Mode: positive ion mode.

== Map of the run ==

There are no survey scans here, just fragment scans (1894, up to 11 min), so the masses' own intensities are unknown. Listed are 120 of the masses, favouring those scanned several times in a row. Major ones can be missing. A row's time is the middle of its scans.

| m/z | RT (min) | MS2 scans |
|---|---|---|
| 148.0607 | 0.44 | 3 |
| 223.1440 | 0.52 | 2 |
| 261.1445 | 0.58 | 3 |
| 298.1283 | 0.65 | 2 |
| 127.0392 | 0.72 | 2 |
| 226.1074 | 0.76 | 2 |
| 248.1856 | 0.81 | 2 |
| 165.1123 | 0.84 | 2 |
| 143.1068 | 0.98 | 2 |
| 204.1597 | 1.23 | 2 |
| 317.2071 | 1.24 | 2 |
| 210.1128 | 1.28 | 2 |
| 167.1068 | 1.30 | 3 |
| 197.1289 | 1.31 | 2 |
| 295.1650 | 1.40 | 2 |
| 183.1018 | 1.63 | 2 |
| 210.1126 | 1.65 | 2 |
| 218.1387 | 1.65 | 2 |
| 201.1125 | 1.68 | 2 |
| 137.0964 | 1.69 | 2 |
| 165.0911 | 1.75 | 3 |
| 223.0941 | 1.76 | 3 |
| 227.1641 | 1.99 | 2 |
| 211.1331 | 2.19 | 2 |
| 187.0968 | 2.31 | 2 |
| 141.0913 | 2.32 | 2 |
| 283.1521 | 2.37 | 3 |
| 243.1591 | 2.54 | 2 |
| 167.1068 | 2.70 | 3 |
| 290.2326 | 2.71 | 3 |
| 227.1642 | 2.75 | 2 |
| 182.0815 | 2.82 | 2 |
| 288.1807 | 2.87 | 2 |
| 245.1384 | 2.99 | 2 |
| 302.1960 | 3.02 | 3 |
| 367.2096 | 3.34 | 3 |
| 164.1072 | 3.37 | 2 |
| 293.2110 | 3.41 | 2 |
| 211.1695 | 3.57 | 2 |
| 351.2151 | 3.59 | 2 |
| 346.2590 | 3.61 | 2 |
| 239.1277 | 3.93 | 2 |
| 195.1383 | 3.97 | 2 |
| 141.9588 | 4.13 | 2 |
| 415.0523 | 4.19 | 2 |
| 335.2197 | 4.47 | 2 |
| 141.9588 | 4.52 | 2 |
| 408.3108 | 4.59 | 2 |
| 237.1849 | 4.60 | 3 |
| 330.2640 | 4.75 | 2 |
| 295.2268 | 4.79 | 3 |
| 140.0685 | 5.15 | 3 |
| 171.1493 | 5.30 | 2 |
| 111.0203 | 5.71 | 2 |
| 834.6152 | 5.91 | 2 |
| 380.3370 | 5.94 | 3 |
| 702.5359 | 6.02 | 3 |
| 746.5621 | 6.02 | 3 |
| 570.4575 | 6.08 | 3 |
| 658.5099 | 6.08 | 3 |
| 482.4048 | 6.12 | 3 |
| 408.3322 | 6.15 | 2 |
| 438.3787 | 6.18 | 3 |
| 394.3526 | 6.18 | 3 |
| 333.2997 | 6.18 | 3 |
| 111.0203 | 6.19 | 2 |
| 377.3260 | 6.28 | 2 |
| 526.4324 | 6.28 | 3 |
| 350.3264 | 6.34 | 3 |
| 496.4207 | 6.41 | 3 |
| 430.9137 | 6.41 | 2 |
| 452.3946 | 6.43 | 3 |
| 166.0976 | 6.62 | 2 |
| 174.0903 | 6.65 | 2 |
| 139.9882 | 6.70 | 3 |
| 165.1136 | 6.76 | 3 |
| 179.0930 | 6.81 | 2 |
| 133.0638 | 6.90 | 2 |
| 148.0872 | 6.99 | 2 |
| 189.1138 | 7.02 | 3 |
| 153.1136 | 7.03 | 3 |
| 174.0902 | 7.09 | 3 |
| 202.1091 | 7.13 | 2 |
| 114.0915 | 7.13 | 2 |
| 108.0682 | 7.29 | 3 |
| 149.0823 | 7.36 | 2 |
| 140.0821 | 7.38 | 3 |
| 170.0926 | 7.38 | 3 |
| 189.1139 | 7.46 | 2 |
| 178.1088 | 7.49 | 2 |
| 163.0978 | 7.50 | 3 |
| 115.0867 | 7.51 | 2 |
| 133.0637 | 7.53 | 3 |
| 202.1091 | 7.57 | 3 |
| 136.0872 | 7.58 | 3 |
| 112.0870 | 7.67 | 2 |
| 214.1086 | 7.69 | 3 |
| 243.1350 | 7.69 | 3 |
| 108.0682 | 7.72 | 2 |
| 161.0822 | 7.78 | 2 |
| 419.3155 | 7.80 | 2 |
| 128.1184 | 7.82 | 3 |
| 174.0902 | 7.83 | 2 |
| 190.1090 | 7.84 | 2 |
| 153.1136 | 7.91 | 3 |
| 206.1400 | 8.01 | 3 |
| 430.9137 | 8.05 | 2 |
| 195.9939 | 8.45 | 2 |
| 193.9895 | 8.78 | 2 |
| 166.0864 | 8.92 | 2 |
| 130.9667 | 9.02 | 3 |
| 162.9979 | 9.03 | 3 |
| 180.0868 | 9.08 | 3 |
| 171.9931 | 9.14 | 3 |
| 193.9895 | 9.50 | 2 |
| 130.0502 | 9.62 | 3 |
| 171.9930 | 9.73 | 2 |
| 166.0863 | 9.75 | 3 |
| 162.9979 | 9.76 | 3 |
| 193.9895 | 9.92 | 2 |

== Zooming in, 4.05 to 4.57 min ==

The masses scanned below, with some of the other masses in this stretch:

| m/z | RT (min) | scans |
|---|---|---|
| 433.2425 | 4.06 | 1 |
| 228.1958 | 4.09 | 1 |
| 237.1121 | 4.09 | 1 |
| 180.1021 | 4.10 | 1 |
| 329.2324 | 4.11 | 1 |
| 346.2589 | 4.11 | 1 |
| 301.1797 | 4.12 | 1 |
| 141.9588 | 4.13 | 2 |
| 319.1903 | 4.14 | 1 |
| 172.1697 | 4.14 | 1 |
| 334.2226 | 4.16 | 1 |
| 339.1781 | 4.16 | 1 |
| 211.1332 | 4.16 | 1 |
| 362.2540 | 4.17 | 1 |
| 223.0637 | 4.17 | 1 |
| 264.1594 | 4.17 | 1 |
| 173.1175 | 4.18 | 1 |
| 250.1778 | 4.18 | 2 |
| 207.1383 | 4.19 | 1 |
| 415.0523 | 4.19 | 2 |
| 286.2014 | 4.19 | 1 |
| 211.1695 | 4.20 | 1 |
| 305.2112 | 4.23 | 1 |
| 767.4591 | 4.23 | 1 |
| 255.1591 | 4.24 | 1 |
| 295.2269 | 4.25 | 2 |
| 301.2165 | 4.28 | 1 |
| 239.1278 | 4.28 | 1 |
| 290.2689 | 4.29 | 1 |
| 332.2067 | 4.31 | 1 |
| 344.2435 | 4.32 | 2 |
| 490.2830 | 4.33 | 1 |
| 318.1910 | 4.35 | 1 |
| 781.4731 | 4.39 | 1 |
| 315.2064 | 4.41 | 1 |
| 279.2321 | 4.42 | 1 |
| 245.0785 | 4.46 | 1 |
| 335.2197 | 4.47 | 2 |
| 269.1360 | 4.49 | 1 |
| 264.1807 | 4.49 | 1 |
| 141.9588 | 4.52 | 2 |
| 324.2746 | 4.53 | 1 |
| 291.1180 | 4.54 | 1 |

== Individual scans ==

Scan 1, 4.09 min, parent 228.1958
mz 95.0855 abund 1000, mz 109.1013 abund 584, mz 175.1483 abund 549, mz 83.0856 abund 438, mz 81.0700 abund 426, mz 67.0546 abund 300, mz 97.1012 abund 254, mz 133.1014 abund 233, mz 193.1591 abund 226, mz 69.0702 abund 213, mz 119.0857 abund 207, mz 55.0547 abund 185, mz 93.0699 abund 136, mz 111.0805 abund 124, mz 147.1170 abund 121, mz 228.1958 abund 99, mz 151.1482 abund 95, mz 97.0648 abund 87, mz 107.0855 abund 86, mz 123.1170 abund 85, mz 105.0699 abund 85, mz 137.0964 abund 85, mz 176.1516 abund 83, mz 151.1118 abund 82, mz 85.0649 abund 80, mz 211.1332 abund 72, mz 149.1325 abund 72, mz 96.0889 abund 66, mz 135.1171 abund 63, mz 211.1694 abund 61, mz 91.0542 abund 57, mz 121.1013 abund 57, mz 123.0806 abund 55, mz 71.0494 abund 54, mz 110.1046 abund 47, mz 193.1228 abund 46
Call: Composition C13H26NO2+; not identified further. (p = 1.00).
Peaks:
55.0547 C4H7+
67.0546 C5H7+
69.0702 C5H9+
71.0494 C4H7O+
81.0700 C6H9+
83.0856 C6H11+
85.0649 C5H9O+
91.0542 C7H7+
93.0699 C7H9+
95.0855 C7H11+
97.0648 C6H9O+
97.1012 C7H13+
105.0699 C8H9+
107.0855 C8H11+
109.1013 C8H13+
111.0805 C7H11O+
119.0857 C9H11+
121.1013 C9H13+
123.0806 C8H11O+
123.1170 C9H15+
133.1014 C10H13+
135.1171 C10H15+
147.1170 C11H15+
149.1325 C11H17+
151.1118 C10H15O+
151.1482 C11H19+ (loss of C2H7NO2)
175.1483 C13H19+ (loss of 2 H2O + NH3)
193.1591 C13H21O+ (loss of H2O + NH3)
211.1694 C13H23O2+ (loss of NH3)
228.1958 precursor

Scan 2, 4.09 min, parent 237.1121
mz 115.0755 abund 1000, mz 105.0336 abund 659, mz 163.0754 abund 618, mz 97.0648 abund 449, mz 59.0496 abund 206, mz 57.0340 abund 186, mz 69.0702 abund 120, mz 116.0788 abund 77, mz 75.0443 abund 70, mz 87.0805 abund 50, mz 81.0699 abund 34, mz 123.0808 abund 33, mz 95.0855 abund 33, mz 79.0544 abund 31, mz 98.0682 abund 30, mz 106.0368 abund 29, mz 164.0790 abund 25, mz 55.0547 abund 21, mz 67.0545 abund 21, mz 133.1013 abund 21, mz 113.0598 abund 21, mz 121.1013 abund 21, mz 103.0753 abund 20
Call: Likely formula C13H16O4 ([M+H]+, ion C13H17O4+). (p = 0.93).
Peaks:
57.0340 C3H5O+
59.0496 C3H7O+
69.0702 C5H9+
75.0443 C3H7O2+
87.0805 C5H11O+
97.0648 C6H9O+
105.0336 C7H5O+
115.0755 C6H11O2+
163.0754 C10H11O2+ (loss of C3H6O2)

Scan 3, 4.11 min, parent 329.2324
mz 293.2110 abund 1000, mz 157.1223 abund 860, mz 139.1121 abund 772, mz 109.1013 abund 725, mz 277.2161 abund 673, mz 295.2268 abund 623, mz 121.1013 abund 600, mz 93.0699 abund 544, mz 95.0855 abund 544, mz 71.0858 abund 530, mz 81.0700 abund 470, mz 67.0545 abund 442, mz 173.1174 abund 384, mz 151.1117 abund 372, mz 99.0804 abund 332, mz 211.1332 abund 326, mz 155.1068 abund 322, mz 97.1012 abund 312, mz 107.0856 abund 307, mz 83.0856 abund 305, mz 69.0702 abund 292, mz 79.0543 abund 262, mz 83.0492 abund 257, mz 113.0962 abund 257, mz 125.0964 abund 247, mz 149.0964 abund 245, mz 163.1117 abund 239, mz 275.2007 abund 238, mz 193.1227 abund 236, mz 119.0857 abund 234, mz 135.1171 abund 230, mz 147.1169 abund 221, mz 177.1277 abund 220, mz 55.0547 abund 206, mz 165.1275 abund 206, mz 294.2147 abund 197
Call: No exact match. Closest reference: FA 18:3;O ([M+H]+ 295.2268), shifted by +34.0055 (+H2O2). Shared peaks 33, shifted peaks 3. That gives C18H32O5 ([M+H]+). The scaffold is a hypothesis.
Peaks:
55.0547 C4H7+
67.0545 C5H7+
69.0702 C5H9+
71.0858 C5H11+
79.0543 C6H7+
81.0700 C6H9+
83.0492 C5H7O+
83.0856 C6H11+
93.0699 C7H9+
95.0855 C7H11+
97.1012 C7H13+
99.0804 C6H11O+
107.0856 C8H11+
109.1013 C8H13+
113.0962 C7H13O+
119.0857 C9H11+
121.1013 C9H13+
125.0964 C8H13O+
135.1171 C10H15+
147.1169 C11H15+
151.1117 C10H15O+
155.1068 C9H15O2+
157.1223 C9H17O2+
163.1117 C11H15O+
165.1275 C11H17O+

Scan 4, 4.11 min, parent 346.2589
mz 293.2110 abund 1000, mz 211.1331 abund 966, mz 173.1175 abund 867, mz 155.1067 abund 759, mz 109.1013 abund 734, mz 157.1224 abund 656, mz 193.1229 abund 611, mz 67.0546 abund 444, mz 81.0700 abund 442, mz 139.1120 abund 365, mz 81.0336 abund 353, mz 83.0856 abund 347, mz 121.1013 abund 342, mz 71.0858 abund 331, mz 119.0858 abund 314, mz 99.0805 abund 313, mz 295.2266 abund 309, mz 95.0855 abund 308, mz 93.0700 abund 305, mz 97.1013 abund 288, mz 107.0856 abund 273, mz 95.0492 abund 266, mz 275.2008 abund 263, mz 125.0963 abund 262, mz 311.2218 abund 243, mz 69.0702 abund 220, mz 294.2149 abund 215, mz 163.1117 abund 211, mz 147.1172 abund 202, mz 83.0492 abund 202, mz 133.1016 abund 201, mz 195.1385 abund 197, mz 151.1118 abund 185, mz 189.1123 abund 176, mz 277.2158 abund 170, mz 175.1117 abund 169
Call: Elutes with scan 3, and together they fit one molecule, C18H32O5, as [M+H]+ there and [M+NH4]+ here. So this ion is probably C18H36NO5+.
Peaks:
67.0546 C5H7+
69.0702 C5H9+
71.0858 C5H11+
81.0336 C5H5O+
81.0700 C6H9+
83.0492 C5H7O+
83.0856 C6H11+
93.0700 C7H9+
95.0492 C6H7O+
95.0855 C7H11+
97.1013 C7H13+
99.0805 C6H11O+
107.0856 C8H11+
109.1013 C8H13+
119.0858 C9H11+
121.1013 C9H13+
125.0963 C8H13O+
133.1016 C10H13+
139.1120 C9H15O+
147.1172 C11H15+
151.1118 C10H15O+
155.1067 C9H15O2+
157.1224 C9H17O2+
163.1117 C11H15O+
173.1175 C9H17O3+
175.1117 C12H15O+
189.1123 C9H17O4+
275.2008 C18H27O2+
293.2110 C18H29O3+ (loss of 2 H2O + NH3)
311.2218 C18H31O4+ (loss of H2O + NH3)

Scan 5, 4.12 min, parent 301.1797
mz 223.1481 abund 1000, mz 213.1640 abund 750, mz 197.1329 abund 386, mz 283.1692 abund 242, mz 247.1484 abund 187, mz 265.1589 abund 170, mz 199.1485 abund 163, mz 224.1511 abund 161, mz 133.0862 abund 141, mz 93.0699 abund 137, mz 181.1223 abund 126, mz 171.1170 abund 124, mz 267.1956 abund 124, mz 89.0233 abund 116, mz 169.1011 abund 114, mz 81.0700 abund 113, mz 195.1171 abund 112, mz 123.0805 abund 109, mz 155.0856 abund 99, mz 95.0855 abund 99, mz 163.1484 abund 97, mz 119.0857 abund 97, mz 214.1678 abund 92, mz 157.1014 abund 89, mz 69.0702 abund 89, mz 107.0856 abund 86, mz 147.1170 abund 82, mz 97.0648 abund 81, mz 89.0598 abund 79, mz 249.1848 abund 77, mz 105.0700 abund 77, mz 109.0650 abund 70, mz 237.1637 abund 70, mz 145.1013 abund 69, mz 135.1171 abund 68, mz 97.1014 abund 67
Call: Composition C19H25O3+; not identified further. (p = 1.00).
Peaks:
69.0702 C5H9+
81.0700 C6H9+
89.0233 C3H5O3+
93.0699 C7H9+
95.0855 C7H11+
97.0648 C6H9O+
97.1014 C7H13+
105.0700 C8H9+
107.0856 C8H11+
109.0650 C7H9O+
119.0857 C9H11+
123.0805 C8H11O+
135.1171 C10H15+
145.1013 C11H13+
147.1170 C11H15+
155.0856 C12H11+
157.1014 C12H13+
163.1484 C12H19+
169.1011 C13H13+
171.1170 C13H15+
181.1223 C11H17O2+
195.1171 C15H15+
197.1329 C15H17+
199.1485 C15H19+
213.1640 C16H21+ (loss of C3H4O3)
223.1481 C17H19+ (loss of C2H6O3)
237.1637 C18H21+ (loss of CH2O2 + H2O)
247.1484 C19H19+ (loss of 3 H2O)
265.1589 C19H21O+ (loss of 2 H2O)
283.1692 C19H23O2+ (loss of H2O)

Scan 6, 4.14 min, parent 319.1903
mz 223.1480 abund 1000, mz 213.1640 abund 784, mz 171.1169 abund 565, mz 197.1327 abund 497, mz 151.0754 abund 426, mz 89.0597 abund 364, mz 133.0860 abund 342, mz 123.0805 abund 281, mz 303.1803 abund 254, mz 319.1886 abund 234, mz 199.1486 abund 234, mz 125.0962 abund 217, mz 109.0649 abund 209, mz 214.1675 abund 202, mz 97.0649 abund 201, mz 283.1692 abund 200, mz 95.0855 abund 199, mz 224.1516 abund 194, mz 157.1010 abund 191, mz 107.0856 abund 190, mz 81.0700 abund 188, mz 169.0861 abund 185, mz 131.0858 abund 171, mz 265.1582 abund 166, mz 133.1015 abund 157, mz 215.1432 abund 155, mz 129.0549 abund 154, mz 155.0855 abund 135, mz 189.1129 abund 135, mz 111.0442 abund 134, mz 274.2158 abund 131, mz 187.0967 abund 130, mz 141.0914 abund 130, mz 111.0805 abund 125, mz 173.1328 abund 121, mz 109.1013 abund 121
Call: Likely formula C19H26O4 ([M+H]+, ion C19H27O4+). (p = 0.92).
Chance of each structure for C19H26O4 [M+H]+:
Cc1ccc2c(c1)C=CC(C)C2CCC(O)CC(O)CC(=O)O: 16%
Cc1ccc2c(c1CCC1CC(O)CC(=O)O1)C(O)CC(C)C2 (in silico): 5%
other: 79%
Peaks:
81.0700 C6H9+
95.0855 C7H11+
97.0649 C6H9O+
107.0856 C8H11+
109.0649 C7H9O+
109.1013 C8H13+
111.0442 C6H7O2+
111.0805 C7H11O+
123.0805 C8H11O+
125.0962 C8H13O+
129.0549 C6H9O3+
131.0858 C10H11+
133.1015 C10H13+
141.0914 C8H13O2+
151.0754 C9H11O2+
155.0855 C12H11+
157.1010 C12H13+
169.0861 C9H13O3+
171.1169 C13H15+
173.1328 C13H17+
187.0967 C9H15O4+
189.1129 C9H17O4+
197.1327 C15H17+
199.1486 C15H19+
213.1640 C16H21+
215.1432 C15H19O+
223.1480 C17H19+
265.1582 C19H21O+ (loss of 3 H2O)
283.1692 C19H23O2+ (loss of 2 H2O)
319.1886 precursor

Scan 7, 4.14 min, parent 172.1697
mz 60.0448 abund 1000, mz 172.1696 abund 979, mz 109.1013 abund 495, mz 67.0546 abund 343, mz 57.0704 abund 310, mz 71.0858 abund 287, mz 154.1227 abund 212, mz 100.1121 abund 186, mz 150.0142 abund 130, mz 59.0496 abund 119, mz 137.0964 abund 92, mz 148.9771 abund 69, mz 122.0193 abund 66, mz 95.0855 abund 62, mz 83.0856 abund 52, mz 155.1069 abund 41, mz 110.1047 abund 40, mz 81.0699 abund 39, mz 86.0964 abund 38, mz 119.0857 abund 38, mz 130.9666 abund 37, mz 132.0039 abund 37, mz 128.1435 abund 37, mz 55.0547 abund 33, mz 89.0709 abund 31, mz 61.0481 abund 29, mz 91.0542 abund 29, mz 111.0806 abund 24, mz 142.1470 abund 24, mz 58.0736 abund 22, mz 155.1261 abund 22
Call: Likely formula C10H21NO ([M+H]+, ion C10H22NO+). (p = 0.97).
Peaks:
57.0704 C4H9+
59.0496 C3H7O+
60.0448 C2H6NO+
67.0546 C5H7+
71.0858 C5H11+
83.0856 C6H11+ (loss of C4H11NO)
95.0855 C7H11+
100.1121 C6H14N+ (loss of C4H8O)
109.1013 C8H13+
172.1696 precursor

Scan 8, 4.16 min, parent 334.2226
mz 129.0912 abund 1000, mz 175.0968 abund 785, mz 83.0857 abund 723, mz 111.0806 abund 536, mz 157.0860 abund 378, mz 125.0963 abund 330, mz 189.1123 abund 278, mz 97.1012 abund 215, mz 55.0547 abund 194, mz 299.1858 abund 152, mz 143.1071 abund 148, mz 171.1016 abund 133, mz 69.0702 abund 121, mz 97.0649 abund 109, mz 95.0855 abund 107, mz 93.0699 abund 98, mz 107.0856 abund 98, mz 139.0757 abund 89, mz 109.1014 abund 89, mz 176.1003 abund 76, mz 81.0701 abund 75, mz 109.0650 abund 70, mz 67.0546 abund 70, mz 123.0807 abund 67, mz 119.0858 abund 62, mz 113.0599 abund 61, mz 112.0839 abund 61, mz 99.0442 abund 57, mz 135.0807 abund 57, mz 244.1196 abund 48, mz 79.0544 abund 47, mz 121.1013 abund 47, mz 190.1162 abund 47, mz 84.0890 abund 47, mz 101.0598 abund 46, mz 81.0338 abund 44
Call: Likely formula C16H28O6 ([M+NH4]+, ion C16H32NO6+). (p = 0.98).
Peaks:
55.0547 C4H7+
67.0546 C5H7+
69.0702 C5H9+
79.0544 C6H7+
81.0338 C5H5O+
81.0701 C6H9+
83.0857 C6H11+
93.0699 C7H9+
95.0855 C7H11+
97.0649 C6H9O+
97.1012 C7H13+
99.0442 C5H7O2+
101.0598 C5H9O2+
107.0856 C8H11+
109.0650 C7H9O+
109.1014 C8H13+
111.0806 C7H11O+
113.0599 C6H9O2+
119.0858 C9H11+
121.1013 C9H13+
123.0807 C8H11O+
125.0963 C8H13O+
129.0912 C7H13O2+
135.0807 C9H11O+
139.0757 C8H11O2+
143.1071 C8H15O2+
157.0860 C8H13O3+
171.1016 C9H15O3+
175.0968 C8H15O4+
189.1123 C9H17O4+
299.1858 C16H27O5+ (loss of H2O + NH3)

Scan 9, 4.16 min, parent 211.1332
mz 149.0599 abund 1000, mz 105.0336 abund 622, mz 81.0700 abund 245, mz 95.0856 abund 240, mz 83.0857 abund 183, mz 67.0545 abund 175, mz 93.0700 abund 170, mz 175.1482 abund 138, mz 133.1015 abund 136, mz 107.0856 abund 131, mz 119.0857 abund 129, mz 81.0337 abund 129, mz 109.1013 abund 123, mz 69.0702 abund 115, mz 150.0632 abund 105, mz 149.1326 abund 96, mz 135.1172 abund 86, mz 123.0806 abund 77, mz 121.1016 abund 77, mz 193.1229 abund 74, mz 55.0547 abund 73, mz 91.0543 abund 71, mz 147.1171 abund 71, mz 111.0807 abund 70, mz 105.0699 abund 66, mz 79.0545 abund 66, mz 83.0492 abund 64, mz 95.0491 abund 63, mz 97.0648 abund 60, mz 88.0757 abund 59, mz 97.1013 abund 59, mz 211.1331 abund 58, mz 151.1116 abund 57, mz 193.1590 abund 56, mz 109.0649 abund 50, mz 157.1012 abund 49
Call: Composition C12H19O3+; not identified further. (p = 1.00).
Peaks:
55.0547 C4H7+
67.0545 C5H7+
69.0702 C5H9+
79.0545 C6H7+
81.0337 C5H5O+
81.0700 C6H9+
83.0492 C5H7O+
83.0857 C6H11+
91.0543 C7H7+
93.0700 C7H9+
95.0491 C6H7O+
95.0856 C7H11+
97.0648 C6H9O+
97.1013 C7H13+
105.0336 C7H5O+
105.0699 C8H9+
107.0856 C8H11+
109.0649 C7H9O+
109.1013 C8H13+
111.0807 C7H11O+
119.0857 C9H11+ (loss of C3H8O3)
121.1016 C9H13+ (loss of C3H6O3)
123.0806 C8H11O+ (loss of C4H8O2)
133.1015 C10H13+ (loss of C2H6O3)
135.1172 C10H15+ (loss of C2H4O3)
147.1171 C11H15+ (loss of CH2O2 + H2O)
149.0599 C9H9O2+
149.1326 C11H17+ (loss of CH2O3)
151.1116 C10H15O+ (loss of C2H4O2)
157.1012 C12H13+ (loss of 3 H2O)
193.1229 C12H17O2+ (loss of H2O)
211.1331 precursor

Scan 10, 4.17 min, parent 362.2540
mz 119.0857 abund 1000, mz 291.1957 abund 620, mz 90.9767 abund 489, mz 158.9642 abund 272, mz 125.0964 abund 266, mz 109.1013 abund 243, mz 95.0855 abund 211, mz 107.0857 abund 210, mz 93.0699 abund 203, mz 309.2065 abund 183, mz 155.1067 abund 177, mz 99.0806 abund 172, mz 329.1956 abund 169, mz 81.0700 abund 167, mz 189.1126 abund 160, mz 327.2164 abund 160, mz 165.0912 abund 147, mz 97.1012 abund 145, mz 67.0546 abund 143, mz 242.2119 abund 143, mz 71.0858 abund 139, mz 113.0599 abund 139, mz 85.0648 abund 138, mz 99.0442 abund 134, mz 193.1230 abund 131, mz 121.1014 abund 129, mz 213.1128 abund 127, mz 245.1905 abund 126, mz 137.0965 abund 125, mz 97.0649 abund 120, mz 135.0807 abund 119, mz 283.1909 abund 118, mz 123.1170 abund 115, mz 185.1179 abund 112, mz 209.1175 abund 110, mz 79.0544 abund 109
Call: Likely formula C18H32O6 ([M+NH4]+, ion C18H36NO6+). (p = 0.94).
Peaks:
67.0546 C5H7+
71.0858 C5H11+
79.0544 C6H7+
81.0700 C6H9+
85.0648 C5H9O+
93.0699 C7H9+
95.0855 C7H11+
97.0649 C6H9O+
97.1012 C7H13+
99.0442 C5H7O2+
99.0806 C6H11O+
107.0857 C8H11+
109.1013 C8H13+
113.0599 C6H9O2+
119.0857 C9H11+
121.1014 C9H13+
123.1170 C9H15+
125.0964 C8H13O+
135.0807 C9H11O+
137.0965 C9H13O+
155.1067 C9H15O2+
165.0912 C10H13O2+
185.1179 C10H17O3+
189.1126 C9H17O4+
193.1230 C12H17O2+
242.2119 C14H28NO2+
245.1905 C17H25O+
283.1909 C16H27O4+
291.1957 C18H27O3+
309.2065 C18H29O4+ (loss of 2 H2O + NH3)
327.2164 C18H31O5+ (loss of H2O + NH3)

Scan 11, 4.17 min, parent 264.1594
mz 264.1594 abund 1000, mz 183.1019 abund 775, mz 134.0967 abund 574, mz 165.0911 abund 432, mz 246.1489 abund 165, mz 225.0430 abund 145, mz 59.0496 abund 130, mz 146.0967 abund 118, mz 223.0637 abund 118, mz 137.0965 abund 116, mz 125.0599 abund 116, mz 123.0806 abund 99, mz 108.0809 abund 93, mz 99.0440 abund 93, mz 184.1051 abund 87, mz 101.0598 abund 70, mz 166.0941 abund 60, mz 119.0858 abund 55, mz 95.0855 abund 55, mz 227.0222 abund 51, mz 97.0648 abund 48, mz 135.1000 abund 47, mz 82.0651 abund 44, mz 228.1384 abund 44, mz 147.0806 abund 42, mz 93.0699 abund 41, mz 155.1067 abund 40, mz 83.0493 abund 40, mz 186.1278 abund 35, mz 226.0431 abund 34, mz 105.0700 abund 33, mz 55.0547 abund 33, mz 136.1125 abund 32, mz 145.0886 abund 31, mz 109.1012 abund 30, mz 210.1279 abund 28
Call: Composition C15H22NO3+; not identified further. (p = 0.99).
Peaks:
55.0547 C4H7+
59.0496 C3H7O+
82.0651 C5H8N+
83.0493 C5H7O+
93.0699 C7H9+
95.0855 C7H11+
97.0648 C6H9O+
99.0440 C5H7O2+
101.0598 C5H9O2+
105.0700 C8H9+
108.0809 C7H10N+
119.0858 C9H11+
123.0806 C8H11O+
125.0599 C7H9O2+
134.0967 C9H12N+
136.1125 C9H14N+
137.0965 C9H13O+
146.0967 C10H12N+
147.0806 C10H11O+
155.1067 C9H15O2+
165.0911 C10H13O2+ (loss of C5H9NO)
183.1019 C10H15O3+ (loss of C5H7N)
186.1278 C13H16N+ (loss of C2H6O3)
228.1384 C15H18NO+ (loss of 2 H2O)
246.1489 C15H20NO2+ (loss of H2O)
264.1594 precursor

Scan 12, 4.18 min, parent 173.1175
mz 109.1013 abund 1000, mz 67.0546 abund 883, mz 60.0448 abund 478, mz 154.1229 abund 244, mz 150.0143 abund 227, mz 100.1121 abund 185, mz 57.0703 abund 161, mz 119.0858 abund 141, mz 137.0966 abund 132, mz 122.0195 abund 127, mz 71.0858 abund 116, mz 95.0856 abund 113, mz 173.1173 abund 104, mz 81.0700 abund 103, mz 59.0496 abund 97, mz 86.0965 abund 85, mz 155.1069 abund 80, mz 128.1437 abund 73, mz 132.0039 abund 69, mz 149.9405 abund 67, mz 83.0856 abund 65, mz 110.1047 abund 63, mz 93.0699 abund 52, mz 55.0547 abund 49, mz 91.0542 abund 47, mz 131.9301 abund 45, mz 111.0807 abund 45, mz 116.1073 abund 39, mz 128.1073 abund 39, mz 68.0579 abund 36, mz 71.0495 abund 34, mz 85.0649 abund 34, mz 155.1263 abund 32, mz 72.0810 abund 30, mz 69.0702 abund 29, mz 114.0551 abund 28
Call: Likely formula C9H16O3 ([M+H]+, ion C9H17O3+). (p = 0.92).
Peaks:
55.0547 C4H7+
57.0703 C4H9+
59.0496 C3H7O+
67.0546 C5H7+
71.0858 C5H11+
81.0700 C6H9+ (loss of C3H8O3)
83.0856 C6H11+ (loss of C3H6O3)
91.0542 C7H7+
93.0699 C7H9+
95.0856 C7H11+ (loss of C2H6O3)
109.1013 C8H13+ (loss of CH2O2 + H2O)
111.0807 C7H11O+ (loss of C2H6O2)
119.0858 C9H11+ (loss of 3 H2O)
137.0966 C9H13O+ (loss of 2 H2O)
155.1069 C9H15O2+ (loss of H2O)
173.1173 precursor

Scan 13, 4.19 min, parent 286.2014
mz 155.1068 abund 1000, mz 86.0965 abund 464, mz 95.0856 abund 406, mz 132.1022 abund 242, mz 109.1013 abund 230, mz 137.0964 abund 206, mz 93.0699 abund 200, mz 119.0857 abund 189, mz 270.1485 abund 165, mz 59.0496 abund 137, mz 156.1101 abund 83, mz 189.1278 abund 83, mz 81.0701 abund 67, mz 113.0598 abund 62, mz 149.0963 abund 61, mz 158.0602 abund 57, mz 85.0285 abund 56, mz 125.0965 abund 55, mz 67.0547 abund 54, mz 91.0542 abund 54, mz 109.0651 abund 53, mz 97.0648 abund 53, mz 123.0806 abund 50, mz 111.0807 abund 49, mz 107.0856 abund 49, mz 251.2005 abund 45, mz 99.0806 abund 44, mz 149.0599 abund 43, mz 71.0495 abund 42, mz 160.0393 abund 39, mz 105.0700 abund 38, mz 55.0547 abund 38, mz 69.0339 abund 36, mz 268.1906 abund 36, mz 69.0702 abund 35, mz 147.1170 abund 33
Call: Composition C15H28NO4+; not identified further. (p = 1.00).
Peaks:
59.0496 C3H7O+
67.0547 C5H7+
71.0495 C4H7O+
81.0701 C6H9+
85.0285 C4H5O2+
86.0965 C5H12N+
91.0542 C7H7+
93.0699 C7H9+
95.0856 C7H11+
97.0648 C6H9O+
99.0806 C6H11O+
107.0856 C8H11+
109.0651 C7H9O+
109.1013 C8H13+
111.0807 C7H11O+
113.0598 C6H9O2+
119.0857 C9H11+
123.0806 C8H11O+
125.0965 C8H13O+
132.1022 C6H14NO2+
137.0964 C9H13O+
149.0599 C9H9O2+
149.0963 C10H13O+
155.1068 C9H15O2+
189.1278 C13H17O+

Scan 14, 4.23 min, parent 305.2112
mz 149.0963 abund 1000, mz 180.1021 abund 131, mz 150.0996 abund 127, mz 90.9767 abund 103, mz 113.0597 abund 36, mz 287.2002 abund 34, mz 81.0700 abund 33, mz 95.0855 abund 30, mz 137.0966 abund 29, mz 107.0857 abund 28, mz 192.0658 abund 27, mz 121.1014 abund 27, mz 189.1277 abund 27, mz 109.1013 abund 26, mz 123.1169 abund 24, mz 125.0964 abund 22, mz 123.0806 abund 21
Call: Likely formula C19H28O3 ([M+H]+, ion C19H29O3+). (p = 0.95).
Chance of each structure for C19H28O3 [M+H]+:
Cc1cc(C)c2c(c1C)OC(C)(CCCC(C)C(=O)O)CC2 (in silico): 15%
other: 85%
Peaks:
149.0963 C10H13O+

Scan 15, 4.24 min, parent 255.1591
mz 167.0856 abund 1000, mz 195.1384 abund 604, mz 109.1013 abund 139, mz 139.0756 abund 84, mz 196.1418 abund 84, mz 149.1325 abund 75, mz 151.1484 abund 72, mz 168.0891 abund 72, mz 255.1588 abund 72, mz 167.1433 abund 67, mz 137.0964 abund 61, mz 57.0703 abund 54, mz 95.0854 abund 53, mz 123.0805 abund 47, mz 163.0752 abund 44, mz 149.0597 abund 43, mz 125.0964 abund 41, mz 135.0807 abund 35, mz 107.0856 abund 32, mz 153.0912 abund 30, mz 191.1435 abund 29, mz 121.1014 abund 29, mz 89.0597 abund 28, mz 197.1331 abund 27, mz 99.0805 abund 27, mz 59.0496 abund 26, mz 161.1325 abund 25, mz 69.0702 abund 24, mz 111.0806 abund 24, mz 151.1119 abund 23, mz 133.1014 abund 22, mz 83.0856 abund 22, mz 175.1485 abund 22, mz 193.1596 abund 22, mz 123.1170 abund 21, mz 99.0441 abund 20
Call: Composition C14H23O4+; not identified further. (p = 0.97).
Peaks:
57.0703 C4H9+
95.0854 C7H11+
109.1013 C8H13+
123.0805 C8H11O+
125.0964 C8H13O+
137.0964 C9H13O+
139.0756 C8H11O2+
149.1325 C11H17+
151.1484 C11H19+
167.0856 C13H11+
167.1433 C11H19O+ (loss of C3H4O3)
195.1384 C12H19O2+ (loss of C2H4O2)
255.1588 precursor

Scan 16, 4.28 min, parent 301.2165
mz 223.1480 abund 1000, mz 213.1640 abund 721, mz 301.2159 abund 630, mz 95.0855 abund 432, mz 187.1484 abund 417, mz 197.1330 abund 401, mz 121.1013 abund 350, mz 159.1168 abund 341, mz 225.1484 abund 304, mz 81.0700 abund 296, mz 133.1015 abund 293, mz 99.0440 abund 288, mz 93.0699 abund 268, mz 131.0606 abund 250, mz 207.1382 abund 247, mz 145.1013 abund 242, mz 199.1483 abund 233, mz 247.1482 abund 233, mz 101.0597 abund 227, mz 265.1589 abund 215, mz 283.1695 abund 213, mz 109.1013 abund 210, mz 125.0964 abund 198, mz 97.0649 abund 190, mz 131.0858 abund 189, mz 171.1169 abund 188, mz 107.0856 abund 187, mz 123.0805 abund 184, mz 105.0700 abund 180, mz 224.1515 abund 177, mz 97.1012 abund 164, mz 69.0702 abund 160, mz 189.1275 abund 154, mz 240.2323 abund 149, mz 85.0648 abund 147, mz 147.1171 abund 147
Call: Composition C20H29O2+; not identified further. (p = 0.98).
Chance of each structure for C20H28O2 [M+H]+:
C=C1CC23CCC1CC2C1(C=O)CCCC(C)(C=O)C1CC3: 7%
C=C(C)C1=CC2=CCC3C(C)(C(=O)O)CCCC3(C)C2CC1: 4%
other: 89%
Peaks:
69.0702 C5H9+
81.0700 C6H9+
85.0648 C5H9O+
93.0699 C7H9+
95.0855 C7H11+
97.0649 C6H9O+
97.1012 C7H13+
99.0440 C5H7O2+
101.0597 C5H9O2+
105.0700 C8H9+
107.0856 C8H11+
109.1013 C8H13+
121.1013 C9H13+
123.0805 C8H11O+
125.0964 C8H13O+
131.0858 C10H11+
133.1015 C10H13+
145.1013 C11H13+
147.1171 C11H15+
159.1168 C12H15+
171.1169 C13H15+
187.1484 C14H19+
189.1275 C13H17O+
197.1330 C15H17+
199.1483 C15H19+
207.1382 C13H19O2+ (loss of C7H10)
213.1640 C16H21+ (loss of C4H8O2)
223.1480 C17H19+
301.2159 precursor

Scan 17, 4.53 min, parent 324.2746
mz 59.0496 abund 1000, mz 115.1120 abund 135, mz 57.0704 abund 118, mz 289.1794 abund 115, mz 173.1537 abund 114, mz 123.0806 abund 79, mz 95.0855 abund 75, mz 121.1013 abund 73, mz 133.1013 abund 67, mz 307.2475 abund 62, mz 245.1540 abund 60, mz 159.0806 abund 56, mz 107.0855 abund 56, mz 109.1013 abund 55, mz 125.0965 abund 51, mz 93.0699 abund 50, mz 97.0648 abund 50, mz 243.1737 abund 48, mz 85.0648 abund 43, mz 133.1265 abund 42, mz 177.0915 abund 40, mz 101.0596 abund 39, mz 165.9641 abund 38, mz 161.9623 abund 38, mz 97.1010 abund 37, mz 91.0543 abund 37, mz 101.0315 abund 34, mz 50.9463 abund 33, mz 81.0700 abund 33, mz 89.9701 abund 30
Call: Likely formula C16H34O5 ([M+NH4]+, ion C16H38NO5+). (p = 0.94).
Peaks:
57.0704 C4H9+
59.0496 C3H7O+
85.0648 C5H9O+
93.0699 C7H9+
95.0855 C7H11+
97.0648 C6H9O+
107.0855 C8H11+
109.1013 C8H13+
115.1120 C7H15O+
121.1013 C9H13+
123.0806 C8H11O+
125.0965 C8H13O+
133.1013 C10H13+
173.1537 C10H21O2+
307.2475 C16H35O5+ (loss of NH3)

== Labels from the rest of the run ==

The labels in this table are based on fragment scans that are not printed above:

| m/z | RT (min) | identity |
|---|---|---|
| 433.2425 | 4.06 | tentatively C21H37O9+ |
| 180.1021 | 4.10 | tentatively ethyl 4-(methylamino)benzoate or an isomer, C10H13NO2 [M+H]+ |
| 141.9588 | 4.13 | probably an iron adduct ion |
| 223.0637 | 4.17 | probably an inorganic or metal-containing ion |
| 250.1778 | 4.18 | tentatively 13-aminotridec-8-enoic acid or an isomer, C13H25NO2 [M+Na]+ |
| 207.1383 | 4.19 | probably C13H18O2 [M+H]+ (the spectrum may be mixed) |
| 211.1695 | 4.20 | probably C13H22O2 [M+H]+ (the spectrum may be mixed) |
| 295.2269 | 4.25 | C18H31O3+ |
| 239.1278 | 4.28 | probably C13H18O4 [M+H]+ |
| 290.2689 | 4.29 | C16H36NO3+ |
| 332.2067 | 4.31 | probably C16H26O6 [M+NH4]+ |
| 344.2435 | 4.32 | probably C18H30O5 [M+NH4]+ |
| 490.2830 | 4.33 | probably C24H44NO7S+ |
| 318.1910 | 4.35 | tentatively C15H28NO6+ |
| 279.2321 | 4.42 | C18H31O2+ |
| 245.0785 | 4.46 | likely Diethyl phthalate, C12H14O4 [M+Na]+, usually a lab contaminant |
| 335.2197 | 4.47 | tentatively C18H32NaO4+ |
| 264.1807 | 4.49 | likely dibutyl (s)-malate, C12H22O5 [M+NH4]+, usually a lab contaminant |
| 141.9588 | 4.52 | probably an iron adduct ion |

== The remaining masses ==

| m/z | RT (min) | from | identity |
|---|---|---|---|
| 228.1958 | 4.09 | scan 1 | C13H26NO2+ |
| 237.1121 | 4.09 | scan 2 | probably C13H16O4 [M+H]+ |
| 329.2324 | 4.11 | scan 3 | probably C18H32O5 [M+H]+ |
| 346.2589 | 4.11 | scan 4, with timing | probably [M+NH4]+ of the molecule that gives 329.2324 (C18H32O5) |
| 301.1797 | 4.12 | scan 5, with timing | probably [M+H-H2O]+ of the molecule that gives 319.1903 (C19H26O4) |
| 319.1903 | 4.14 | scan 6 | probably C19H26O4 [M+H]+ |
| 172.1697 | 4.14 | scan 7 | probably C10H21NO [M+H]+ |
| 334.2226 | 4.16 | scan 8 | probably C16H28O6 [M+NH4]+ |
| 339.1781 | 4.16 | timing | probably [M+Na]+ of the molecule that gives 334.2226 (C16H28O6) |
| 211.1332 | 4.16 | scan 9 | C12H19O3+ |
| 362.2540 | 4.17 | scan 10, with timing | probably [2M+NH4]+ of the molecule that gives 173.1175 (C9H16O3) |
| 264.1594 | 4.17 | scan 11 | C15H22NO3+ |
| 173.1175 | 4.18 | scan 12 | probably C9H16O3 [M+H]+ |
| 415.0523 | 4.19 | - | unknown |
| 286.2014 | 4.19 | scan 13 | C15H28NO4+ |
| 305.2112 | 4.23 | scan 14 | probably C19H28O3 [M+H]+ |
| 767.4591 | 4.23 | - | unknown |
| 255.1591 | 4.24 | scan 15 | C14H23O4+ |
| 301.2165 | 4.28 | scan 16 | C20H29O2+ |
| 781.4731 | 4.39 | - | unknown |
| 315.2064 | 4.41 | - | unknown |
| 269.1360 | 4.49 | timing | probably [M+Na]+ of the molecule that gives 264.1807 (likely dibutyl (s)-malate), usually a lab contaminant |
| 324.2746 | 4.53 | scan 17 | probably C16H34O5 [M+NH4]+ |
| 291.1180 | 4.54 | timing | probably [M+2Na-H]+ of the molecule that gives 264.1807 (likely dibutyl (s)-malate), usually a lab contaminant |

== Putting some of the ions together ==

- At 4.11 min, 2 masses probably come from one molecule, C18H32O5: 329.2324 [M+H]+ and 346.2589 [M+NH4]+.
- At 4.14 min, 2 masses probably come from one molecule, C19H26O4: 319.1903 [M+H]+ and 301.1797 [M+H-H2O]+.
- At 4.16 min, 2 masses probably come from one molecule, C16H28O6: 334.2226 [M+NH4]+ and 339.1781 [M+Na]+.
- At 4.18 min, 2 masses probably come from one molecule, C9H16O3: 173.1175 [M+H]+ and 362.2540 [2M+NH4]+.
- At 4.49 min, 3 masses probably come from one molecule, likely dibutyl (s)-malate (C12H22O5), usually a lab contaminant: 264.1807 [M+NH4]+, 269.1360 [M+Na]+ and 291.1180 [M+2Na-H]+.